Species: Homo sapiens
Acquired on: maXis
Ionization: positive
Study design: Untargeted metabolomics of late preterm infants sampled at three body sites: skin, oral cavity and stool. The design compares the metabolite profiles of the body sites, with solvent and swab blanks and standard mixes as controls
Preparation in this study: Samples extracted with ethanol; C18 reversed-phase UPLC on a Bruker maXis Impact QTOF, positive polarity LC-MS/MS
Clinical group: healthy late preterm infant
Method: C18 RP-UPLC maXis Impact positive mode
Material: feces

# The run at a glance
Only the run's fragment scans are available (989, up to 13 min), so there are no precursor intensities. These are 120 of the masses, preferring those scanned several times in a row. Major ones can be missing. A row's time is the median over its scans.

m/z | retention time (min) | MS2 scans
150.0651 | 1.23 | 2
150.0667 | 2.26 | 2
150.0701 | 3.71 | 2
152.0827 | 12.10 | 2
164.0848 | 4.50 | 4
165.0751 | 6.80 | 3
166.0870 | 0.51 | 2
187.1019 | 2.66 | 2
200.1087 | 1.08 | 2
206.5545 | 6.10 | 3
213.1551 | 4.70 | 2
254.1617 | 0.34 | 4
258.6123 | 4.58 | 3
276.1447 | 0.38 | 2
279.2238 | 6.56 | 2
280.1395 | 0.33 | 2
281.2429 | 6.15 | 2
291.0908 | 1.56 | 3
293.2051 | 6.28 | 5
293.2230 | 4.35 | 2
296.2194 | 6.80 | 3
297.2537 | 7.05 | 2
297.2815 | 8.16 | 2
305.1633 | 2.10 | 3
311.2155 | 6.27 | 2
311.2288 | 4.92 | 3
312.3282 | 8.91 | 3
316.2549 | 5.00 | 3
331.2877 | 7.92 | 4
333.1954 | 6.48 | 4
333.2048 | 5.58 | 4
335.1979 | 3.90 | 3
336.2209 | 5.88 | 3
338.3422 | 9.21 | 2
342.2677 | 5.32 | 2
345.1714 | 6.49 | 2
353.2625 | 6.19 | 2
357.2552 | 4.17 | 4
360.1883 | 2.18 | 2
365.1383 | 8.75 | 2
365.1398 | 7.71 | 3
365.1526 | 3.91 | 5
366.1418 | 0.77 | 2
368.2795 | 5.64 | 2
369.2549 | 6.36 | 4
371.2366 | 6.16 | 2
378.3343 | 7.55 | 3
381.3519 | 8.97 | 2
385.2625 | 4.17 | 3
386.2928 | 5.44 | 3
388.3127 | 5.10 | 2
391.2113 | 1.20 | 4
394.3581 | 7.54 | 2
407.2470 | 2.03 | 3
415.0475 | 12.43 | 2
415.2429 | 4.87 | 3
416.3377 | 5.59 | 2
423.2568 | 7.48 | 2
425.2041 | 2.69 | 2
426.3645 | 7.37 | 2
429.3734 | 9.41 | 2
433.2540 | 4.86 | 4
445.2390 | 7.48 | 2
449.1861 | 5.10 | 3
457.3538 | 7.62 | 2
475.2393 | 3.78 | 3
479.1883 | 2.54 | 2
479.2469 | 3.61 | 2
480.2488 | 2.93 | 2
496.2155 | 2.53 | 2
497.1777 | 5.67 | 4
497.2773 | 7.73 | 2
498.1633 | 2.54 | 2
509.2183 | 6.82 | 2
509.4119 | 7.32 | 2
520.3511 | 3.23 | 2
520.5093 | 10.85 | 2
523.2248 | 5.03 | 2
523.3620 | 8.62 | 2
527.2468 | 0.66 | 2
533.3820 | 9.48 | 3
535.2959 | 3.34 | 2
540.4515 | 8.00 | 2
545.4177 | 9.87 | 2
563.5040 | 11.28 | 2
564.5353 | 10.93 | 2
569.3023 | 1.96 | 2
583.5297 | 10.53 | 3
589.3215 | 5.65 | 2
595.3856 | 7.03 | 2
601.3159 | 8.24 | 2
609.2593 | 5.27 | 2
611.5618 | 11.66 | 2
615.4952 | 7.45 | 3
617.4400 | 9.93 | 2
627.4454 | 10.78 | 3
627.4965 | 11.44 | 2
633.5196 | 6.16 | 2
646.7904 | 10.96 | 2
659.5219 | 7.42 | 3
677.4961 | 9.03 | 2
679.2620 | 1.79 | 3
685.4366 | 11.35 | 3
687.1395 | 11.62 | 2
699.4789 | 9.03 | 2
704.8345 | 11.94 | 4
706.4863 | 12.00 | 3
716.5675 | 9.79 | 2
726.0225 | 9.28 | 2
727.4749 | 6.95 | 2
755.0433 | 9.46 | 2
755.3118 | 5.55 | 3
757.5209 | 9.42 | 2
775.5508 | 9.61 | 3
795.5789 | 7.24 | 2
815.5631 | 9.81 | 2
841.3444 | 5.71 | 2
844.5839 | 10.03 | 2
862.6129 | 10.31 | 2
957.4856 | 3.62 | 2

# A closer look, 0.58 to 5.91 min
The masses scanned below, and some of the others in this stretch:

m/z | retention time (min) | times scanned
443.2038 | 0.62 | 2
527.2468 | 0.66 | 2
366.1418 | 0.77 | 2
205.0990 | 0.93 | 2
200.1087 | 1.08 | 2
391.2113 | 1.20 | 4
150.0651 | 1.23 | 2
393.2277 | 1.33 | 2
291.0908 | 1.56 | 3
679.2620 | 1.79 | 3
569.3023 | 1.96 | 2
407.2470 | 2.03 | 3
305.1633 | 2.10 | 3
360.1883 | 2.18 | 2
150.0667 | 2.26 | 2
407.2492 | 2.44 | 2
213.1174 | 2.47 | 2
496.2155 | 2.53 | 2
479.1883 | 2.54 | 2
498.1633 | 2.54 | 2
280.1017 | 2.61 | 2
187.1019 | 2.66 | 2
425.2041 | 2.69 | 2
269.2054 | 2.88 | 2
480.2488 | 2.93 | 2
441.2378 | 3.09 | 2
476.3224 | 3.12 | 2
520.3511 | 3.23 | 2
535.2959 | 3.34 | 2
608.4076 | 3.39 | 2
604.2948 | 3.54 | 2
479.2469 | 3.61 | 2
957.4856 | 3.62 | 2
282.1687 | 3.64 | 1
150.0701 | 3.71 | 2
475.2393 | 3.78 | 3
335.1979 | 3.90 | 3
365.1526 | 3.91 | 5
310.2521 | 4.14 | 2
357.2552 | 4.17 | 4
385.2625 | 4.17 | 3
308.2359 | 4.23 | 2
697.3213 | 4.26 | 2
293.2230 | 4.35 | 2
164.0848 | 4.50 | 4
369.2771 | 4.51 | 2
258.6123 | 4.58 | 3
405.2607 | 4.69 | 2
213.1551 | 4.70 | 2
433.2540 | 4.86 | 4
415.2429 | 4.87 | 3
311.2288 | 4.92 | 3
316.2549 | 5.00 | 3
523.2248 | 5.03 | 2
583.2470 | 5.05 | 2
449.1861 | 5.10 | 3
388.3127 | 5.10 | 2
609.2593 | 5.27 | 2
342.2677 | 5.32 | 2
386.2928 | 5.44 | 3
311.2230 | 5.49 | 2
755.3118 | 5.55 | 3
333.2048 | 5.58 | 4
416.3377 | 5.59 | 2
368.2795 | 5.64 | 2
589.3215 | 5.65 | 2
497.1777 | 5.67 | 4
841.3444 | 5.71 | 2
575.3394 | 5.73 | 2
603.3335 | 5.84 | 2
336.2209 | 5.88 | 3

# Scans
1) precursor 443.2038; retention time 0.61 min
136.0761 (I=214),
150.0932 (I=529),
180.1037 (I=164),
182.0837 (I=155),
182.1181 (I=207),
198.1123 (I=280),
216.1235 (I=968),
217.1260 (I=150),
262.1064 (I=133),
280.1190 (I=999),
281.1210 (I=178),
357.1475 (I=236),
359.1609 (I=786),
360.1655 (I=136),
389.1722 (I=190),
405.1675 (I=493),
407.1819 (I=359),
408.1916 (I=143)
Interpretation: C20H31N2O9+; most likely C20H30N2O9 as [M+H]+. No structure assigned. Likely class: Carboxylic acids and derivatives.
Candidates for C20H30N2O9 [M+H]+, with the chance of each:
- CC(C)C(NCC1(O)OCC(O)C(O)C1O)C(=O)NC(Cc1ccc(O)cc1)C(=O)O: 19%
- CC(C)C(NCC(=O)C(O)C(O)C(O)CO)C(=O)NC(Cc1ccc(O)cc1)C(=O)O (in silico): 5%
- something else: 76%
Peak assignments:
- 136.0761 C8H10NO+
- 182.0837 C12H10N2+•
- 182.1181 C10H16NO2+
- 198.1123 C10H16NO3+
- 216.1235 C10H18NO4+
- 280.1190 C14H18NO5+ (loss of C6H13NO4)
- 357.1475 C19H21N2O5+
- 359.1609 C19H23N2O5+
- 389.1722 C20H25N2O6+ (loss of 3 H2O)
- 407.1819 C20H27N2O7+ (loss of 2 H2O)
- 408.1916 C20H28N2O7+•

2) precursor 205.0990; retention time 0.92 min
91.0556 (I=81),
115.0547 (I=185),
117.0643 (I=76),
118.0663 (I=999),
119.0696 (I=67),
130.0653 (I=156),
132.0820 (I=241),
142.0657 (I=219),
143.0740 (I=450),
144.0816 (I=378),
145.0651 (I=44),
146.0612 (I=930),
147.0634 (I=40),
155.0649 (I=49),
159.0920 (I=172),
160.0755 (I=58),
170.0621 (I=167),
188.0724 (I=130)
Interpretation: Ion formula C11H13N2O2+; adduct and structure open. Likely class: Indoles and derivatives.
Candidates for C11H12N2O2 [M+H]+, with the chance of each:
- Tryptophan, NC(Cc1c[nH]c2ccccc12)C(=O)O: 23%
- something else: 77%
Peak assignments:
- 115.0547 C9H7+ (loss of C2H6N2O2)
- 118.0663 C8H8N+ (loss of C3H5NO2)
- 130.0653 C9H8N+ (loss of C2H5NO2)
- 132.0820 C9H10N+ (loss of C2H3NO2)
- 142.0657 C10H8N+ (loss of CH5NO2)
- 143.0740 C10H9N+•
- 144.0816 C10H10N+ (loss of CH3NO2)
- 145.0651 C10H9O+ (loss of CH4N2O)
- 146.0612 C9H8NO+ (loss of C2H5NO)
- 159.0920 C10H11N2+ (loss of CH2O2)
- 160.0755 C10H10NO+ (loss of CH3NO)
- 188.0724 C11H10NO2+ (loss of NH3)

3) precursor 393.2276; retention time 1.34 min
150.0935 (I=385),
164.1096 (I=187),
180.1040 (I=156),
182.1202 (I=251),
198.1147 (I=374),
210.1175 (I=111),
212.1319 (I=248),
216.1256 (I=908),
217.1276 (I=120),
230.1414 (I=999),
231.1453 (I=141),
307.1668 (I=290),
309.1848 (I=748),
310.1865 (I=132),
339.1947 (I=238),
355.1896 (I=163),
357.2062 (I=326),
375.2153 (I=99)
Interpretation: Mass differences fit 2 H2O to 357.2062.

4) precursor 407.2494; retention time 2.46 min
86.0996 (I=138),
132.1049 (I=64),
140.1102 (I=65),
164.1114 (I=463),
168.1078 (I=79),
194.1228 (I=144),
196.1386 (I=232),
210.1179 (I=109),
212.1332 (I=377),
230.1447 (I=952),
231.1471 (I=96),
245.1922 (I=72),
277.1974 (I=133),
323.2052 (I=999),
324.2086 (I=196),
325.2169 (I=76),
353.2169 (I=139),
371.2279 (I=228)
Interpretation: Mass differences fit 2 H2O to 371.2279, 3 H2O to 353.2169.

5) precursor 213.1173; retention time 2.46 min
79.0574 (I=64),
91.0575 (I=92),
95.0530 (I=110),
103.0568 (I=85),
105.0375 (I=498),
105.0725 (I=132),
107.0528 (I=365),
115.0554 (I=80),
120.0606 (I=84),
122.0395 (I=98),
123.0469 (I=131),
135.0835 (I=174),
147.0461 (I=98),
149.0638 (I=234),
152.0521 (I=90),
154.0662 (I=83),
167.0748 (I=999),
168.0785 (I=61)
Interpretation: Mass differences fit C2H6O to 167.0748.

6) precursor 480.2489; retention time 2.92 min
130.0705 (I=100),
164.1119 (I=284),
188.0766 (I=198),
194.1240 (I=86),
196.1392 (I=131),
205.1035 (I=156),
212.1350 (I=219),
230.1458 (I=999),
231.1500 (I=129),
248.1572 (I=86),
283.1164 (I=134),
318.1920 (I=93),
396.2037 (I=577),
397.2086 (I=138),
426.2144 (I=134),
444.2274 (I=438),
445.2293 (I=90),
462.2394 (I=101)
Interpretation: Mass differences fit H2O to 462.2394, 2 H2O to 444.2274. Ranked ion formulas (unconfirmed): C28H32F2N3O2+ 0.12.

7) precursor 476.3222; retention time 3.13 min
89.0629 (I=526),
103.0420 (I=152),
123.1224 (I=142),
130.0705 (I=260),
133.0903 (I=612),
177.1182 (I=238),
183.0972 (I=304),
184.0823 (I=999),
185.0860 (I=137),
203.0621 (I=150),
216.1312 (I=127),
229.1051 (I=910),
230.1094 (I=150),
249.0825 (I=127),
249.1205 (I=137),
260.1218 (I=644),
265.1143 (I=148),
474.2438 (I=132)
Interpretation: Not annotated.

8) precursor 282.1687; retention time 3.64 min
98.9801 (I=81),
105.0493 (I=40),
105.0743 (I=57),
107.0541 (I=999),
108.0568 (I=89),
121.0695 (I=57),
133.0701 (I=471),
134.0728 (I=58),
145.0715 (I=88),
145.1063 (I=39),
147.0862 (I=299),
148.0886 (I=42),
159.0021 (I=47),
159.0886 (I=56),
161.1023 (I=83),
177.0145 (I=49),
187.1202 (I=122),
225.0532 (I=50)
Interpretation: Tentative composition C15H24NO4+. Much of the strong signal is not assigned to this ion.

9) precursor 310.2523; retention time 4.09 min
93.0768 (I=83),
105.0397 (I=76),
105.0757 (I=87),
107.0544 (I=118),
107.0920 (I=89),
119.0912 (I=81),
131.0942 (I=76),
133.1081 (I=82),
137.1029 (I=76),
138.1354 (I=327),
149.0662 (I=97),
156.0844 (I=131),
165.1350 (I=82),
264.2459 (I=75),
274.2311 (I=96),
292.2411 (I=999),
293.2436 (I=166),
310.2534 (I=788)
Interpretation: Mass differences fit H2O to 292.2411.

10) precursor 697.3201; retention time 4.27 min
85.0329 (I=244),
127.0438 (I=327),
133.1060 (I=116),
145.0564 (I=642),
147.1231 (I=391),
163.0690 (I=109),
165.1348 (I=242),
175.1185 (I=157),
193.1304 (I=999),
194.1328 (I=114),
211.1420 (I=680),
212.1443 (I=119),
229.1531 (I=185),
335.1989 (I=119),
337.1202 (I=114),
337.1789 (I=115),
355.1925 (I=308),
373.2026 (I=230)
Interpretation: Formula C36H41FN10O2S ([M+H]+), rings plus double bonds: 21. No structure assigned.
Peak assignments:
- 127.0438 C6H6FNO+•
- 165.1348 C5H17N4O2+

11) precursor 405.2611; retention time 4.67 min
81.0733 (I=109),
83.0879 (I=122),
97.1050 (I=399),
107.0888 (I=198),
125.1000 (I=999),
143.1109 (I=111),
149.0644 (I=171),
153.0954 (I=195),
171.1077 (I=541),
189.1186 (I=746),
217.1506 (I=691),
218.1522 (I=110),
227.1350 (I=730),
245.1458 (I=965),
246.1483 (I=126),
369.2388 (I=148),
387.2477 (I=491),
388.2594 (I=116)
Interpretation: No annotation.

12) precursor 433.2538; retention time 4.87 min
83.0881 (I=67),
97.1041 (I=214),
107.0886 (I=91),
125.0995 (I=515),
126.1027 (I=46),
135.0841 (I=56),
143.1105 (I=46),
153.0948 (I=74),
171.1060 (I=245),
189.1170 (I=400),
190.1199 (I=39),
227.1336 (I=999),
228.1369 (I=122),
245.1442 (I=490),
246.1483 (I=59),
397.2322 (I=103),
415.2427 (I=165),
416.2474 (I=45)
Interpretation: Mass differences fit H2O to 415.2427, 2 H2O to 397.2322.

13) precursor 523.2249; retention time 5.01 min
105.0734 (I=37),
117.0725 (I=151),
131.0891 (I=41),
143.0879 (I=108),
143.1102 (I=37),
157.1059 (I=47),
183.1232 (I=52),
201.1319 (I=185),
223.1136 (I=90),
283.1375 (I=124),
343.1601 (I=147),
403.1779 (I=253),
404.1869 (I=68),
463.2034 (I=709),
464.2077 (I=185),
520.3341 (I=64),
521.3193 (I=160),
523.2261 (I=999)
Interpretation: Mass differences fit C2H4O2 to 463.2034, C6H12O6 to 343.1601.

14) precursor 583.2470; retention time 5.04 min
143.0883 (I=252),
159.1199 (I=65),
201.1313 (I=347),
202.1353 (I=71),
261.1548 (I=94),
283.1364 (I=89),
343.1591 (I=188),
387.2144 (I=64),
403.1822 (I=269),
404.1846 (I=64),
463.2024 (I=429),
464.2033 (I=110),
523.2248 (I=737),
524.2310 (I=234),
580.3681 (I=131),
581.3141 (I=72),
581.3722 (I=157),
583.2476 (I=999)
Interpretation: Mass differences fit C2H4O2 to 523.2248, C6H12O6 to 403.1822.

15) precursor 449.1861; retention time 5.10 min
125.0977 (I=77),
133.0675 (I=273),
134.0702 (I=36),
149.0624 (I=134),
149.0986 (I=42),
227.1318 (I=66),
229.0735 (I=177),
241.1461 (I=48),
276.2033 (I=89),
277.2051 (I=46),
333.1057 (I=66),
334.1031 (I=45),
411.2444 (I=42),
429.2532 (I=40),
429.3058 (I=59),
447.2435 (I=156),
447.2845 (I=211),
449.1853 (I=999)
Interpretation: Unassigned.

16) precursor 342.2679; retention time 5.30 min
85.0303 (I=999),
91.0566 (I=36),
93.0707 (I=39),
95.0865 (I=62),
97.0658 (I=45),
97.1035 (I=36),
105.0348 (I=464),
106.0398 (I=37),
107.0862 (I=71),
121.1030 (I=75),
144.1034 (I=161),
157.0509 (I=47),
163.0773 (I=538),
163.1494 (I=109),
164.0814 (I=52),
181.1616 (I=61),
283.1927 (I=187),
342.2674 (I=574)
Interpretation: Low-mass fragments fit 163.1494 C12H19+, 107.0862 C8H11+, 95.0865 C7H11+.

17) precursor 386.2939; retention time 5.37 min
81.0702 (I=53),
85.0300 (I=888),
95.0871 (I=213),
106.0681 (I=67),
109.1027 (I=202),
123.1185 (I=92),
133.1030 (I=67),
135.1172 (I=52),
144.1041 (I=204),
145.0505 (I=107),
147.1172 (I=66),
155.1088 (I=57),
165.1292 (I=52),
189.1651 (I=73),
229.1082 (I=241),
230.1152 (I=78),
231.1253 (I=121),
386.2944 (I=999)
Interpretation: Low-mass fragments fit 147.1172 C11H15+, 135.1172 C10H15+, 81.0702 C6H9+.

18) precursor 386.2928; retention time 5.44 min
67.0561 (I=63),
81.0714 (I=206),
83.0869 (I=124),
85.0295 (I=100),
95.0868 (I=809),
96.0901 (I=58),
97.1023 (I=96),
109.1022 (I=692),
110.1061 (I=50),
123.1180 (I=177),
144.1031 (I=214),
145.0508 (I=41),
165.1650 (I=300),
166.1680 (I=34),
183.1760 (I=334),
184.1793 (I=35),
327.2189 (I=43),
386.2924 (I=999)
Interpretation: C21H40NO5+; most likely C21H39NO5 as [M+H]+. No structure assigned.
Peak assignments:
- 85.0295 C4H5O2+
- 95.0868 C7H11+
- 97.1023 C7H13+
- 109.1022 C8H13+
- 123.1180 C9H15+
- 144.1031 C7H14NO2+
- 145.0508 C6H9O4+
- 165.1650 C12H21+
- 183.1760 C12H23O+
- 327.2189 C18H31O5+ (loss of C3H9N)
- 386.2924 precursor

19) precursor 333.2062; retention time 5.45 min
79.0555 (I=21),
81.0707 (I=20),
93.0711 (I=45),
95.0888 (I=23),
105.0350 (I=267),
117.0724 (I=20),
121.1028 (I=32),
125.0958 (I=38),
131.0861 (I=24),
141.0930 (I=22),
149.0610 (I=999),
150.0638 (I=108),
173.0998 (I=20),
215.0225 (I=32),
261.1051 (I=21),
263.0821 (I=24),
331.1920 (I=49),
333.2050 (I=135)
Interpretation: C20H29O4+; most likely C20H28O4 as [M+H]+. No structure assigned. A better scan would help confirm this.
Peak assignments:
- 93.0711 C7H9+
- 149.0610 C9H9O2+ (loss of C11H20O2)
- 333.2050 precursor

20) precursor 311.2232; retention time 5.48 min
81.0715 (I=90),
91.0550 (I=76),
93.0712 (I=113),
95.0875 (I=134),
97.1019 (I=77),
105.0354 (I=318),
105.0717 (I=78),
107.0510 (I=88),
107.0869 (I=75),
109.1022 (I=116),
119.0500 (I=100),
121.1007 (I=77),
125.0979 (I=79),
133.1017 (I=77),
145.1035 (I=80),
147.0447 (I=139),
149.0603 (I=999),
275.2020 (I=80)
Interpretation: C18H31O4+; most likely C18H30O4 as [M+H]+. No structure assigned.
Candidates for C18H30O4 [M+H]+, with the chance of each:
- Sterebin A, CC(=O)C=CC1C(C)(O)C(O)C(O)C2C(C)(C)CCCC21C: 26%
- something else: 74%
Peak assignments:
- 91.0550 C7H7+
- 93.0712 C7H9+
- 97.1019 C7H13+
- 107.0869 C8H11+
- 109.1022 C8H13+
- 119.0500 C8H7O+
- 121.1007 C9H13+ (loss of C9H18O4)
- 133.1017 C10H13+ (loss of C8H18O4)
- 147.0447 C9H7O2+
- 149.0603 C9H9O2+
- 275.2020 C18H27O2+ (loss of 2 H2O)

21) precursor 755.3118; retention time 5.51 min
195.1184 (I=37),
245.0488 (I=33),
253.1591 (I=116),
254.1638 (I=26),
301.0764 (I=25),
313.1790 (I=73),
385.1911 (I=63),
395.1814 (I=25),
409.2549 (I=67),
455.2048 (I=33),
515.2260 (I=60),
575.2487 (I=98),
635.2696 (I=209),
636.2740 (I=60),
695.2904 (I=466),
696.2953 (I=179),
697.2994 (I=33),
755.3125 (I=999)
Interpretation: Tentative composition C34H52NaO17+.
Peak assignments:
- 195.1184 C15H15+
- 253.1591 C18H21O+
- 301.0764 C9H17O11+
- 313.1790 C18H26NaO3+
- 395.1814 C31H23+
- 409.2549 C30H33O+
- 455.2048 C24H32NaO7+
- 515.2260 C26H36NaO9+
- 575.2487 C28H40NaO11+ (loss of C6H12O6)
- 695.2904 C32H48NaO15+ (loss of C2H4O2)
- 755.3125 precursor

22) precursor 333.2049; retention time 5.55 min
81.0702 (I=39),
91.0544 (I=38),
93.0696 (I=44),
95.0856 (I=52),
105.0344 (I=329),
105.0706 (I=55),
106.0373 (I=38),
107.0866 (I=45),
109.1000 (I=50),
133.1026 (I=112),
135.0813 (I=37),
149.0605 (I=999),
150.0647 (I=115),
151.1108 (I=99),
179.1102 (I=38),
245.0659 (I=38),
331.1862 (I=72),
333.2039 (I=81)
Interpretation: Tentative composition C20H29O4+. A better scan would help confirm this.
Peak assignments:
- 93.0696 C7H9+
- 95.0856 C7H11+
- 105.0344 C7H5O+
- 105.0706 C8H9+
- 107.0866 C8H11+
- 133.1026 C10H13+
- 149.0605 C9H9O2+ (loss of C11H20O2)
- 333.2039 precursor

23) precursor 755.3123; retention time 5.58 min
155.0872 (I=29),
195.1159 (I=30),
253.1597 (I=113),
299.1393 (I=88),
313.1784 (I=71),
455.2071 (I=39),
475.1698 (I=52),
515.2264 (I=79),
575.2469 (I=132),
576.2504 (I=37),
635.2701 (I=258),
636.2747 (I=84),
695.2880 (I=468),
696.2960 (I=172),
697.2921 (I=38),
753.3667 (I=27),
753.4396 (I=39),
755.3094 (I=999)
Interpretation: Tentative composition C34H52NaO17+.
Peak assignments:
- 253.1597 C18H21O+
- 313.1784 C18H26NaO3+
- 455.2071 C24H32NaO7+
- 475.1698 C17H31O15+
- 515.2264 C26H36NaO9+
- 575.2469 C28H40NaO11+ (loss of C6H12O6)
- 695.2880 C32H48NaO15+ (loss of C2H4O2)
- 696.2960 C32H49NaO15+•
- 755.3094 precursor

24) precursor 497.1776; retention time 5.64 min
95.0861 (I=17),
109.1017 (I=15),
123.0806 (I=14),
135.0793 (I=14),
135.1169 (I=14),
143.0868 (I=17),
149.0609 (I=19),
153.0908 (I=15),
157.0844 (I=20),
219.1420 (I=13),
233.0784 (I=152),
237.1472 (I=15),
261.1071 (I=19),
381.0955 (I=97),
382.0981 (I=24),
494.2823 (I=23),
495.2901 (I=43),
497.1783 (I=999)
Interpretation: C25H30NaO9+; most likely C25H30O9 as [M+Na]+. No structure assigned. Likely class: Benzene and substituted derivatives. A better scan would help confirm this.
Peak assignments:
- 95.0861 C7H11+
- 109.1017 C8H13+
- 123.0806 C8H11O+
- 135.0793 C7H12NaO+
- 135.1169 C10H15+
- 143.0868 C11H11+
- 149.0609 C9H9O2+
- 153.0908 C9H13O2+
- 157.0844 C6H14NaO3+
- 233.0784 C11H14NaO4+
- 237.1472 C12H22NaO3+
- 381.0955 C19H18NaO7+ (loss of C6H12O2)
- 497.1783 precursor

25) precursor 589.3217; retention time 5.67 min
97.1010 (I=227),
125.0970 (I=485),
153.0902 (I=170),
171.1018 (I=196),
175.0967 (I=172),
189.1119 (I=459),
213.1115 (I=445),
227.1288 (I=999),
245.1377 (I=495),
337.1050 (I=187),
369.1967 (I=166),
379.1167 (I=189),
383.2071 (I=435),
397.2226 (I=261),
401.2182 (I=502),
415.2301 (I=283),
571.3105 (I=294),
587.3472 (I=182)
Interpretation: Tentative composition C29H49O12+.
Peak assignments:
- 97.1010 C7H13+
- 125.0970 C8H13O+
- 171.1018 C9H15O3+
- 175.0967 C8H15O4+
- 189.1119 C9H17O4+
- 227.1288 C12H19O4+
- 383.2071 C20H31O7+
- 397.2226 C21H33O7+ (loss of C8H16O5)
- 401.2182 C20H33O8+ (loss of C9H16O4)
- 571.3105 C29H47O11+ (loss of H2O)

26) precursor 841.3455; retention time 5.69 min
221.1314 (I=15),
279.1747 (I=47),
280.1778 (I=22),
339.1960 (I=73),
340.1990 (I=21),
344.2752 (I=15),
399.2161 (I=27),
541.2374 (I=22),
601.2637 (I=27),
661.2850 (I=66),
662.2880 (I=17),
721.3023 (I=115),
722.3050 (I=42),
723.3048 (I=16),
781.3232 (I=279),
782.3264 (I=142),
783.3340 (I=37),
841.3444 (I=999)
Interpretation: Mass differences fit C2H4O2 to 781.3232, C6H12O6 to 661.2850.

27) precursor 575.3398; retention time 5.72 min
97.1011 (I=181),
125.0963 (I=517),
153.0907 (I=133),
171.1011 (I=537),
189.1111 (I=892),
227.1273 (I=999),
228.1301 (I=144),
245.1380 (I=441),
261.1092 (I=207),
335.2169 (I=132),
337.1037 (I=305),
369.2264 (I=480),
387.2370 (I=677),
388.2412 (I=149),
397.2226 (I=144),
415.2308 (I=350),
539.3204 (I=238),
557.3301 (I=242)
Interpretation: Tentative composition C29H51O11+.
Peak assignments:
- 97.1011 C7H13+
- 125.0963 C8H13O+
- 153.0907 C9H13O2+
- 227.1273 C12H19O4+
- 245.1380 C12H21O5+
- 369.2264 C20H33O6+
- 387.2370 C20H35O7+ (loss of C9H16O4)
- 397.2226 C21H33O7+ (loss of C8H18O4)
- 539.3204 C29H47O9+ (loss of 2 H2O)

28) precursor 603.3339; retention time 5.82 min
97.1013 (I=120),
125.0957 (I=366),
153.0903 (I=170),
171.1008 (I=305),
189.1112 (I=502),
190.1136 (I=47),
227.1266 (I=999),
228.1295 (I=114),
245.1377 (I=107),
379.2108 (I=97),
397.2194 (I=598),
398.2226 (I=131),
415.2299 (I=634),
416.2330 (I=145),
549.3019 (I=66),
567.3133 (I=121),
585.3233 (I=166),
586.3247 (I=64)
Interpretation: Mass differences fit H2O to 585.3233, 2 H2O to 567.3133. Low-mass fragments fit 97.1013 C7H13+.

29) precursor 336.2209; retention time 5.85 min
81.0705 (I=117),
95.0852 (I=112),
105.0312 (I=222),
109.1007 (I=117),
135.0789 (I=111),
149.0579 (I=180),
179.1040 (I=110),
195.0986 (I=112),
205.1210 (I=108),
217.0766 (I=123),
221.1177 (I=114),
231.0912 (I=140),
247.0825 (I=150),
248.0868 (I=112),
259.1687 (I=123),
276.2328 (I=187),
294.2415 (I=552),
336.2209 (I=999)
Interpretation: Low-mass fragments fit 109.1007 C8H13+, 95.0852 C7H11+, 81.0705 C6H9+.

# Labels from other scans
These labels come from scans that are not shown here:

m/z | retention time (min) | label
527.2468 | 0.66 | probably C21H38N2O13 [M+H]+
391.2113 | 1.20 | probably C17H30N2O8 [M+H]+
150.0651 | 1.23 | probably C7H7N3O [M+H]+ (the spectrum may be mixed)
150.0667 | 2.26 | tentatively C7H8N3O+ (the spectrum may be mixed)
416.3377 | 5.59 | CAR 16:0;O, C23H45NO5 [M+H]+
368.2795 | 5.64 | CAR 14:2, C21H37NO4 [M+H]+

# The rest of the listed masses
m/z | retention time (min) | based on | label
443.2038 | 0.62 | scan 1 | probably C20H30N2O9 [M+H]+
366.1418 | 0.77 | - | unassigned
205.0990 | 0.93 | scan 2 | C11H13N2O2+
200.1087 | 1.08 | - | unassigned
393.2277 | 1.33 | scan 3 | unassigned
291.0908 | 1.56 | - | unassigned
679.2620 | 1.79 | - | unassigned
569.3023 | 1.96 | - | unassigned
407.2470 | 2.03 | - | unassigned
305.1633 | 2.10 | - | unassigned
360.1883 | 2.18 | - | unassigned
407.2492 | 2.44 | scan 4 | unassigned
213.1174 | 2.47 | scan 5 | unassigned
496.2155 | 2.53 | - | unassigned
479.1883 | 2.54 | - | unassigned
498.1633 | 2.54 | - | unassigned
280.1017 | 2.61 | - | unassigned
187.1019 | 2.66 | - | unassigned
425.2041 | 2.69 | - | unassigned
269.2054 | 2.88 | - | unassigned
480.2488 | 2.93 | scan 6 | unassigned
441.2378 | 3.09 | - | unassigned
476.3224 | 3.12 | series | likely an ethoxylated polymer, in a series with steps of C2H4O
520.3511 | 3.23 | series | likely an ethoxylated polymer, in a series with steps of C2H4O
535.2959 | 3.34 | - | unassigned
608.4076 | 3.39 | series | likely an ethoxylated polymer, in a series with steps of C2H4O
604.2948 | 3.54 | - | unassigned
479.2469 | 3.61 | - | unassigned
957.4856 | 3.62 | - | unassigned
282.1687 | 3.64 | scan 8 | tentatively C15H24NO4+ (the spectrum may be mixed)
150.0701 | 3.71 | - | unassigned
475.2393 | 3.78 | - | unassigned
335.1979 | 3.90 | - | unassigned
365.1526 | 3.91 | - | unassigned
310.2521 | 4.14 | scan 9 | unassigned
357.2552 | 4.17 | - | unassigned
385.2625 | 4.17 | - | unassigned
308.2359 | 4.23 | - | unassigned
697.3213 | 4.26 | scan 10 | probably C36H41FN10O2S [M+H]+
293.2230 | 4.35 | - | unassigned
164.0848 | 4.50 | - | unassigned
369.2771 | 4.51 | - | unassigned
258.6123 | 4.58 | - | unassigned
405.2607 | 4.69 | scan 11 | unassigned
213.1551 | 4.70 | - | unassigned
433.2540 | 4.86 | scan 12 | unassigned
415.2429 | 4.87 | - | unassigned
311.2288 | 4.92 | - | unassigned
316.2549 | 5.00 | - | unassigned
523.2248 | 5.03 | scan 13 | unassigned
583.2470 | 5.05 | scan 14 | unassigned
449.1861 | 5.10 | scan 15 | unassigned
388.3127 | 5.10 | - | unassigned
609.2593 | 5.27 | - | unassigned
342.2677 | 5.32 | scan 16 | unassigned
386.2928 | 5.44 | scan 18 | probably C21H39NO5 [M+H]+
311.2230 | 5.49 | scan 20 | probably C18H30O4 [M+H]+
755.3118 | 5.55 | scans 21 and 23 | tentatively C34H52NaO17+
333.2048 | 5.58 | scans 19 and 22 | probably C20H28O4 [M+H]+
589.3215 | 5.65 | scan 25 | tentatively C29H49O12+
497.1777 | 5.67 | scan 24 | probably C25H30O9 [M+Na]+
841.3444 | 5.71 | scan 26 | unassigned
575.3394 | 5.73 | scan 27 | tentatively C29H51O11+
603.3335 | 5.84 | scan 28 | unassigned
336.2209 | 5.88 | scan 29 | unassigned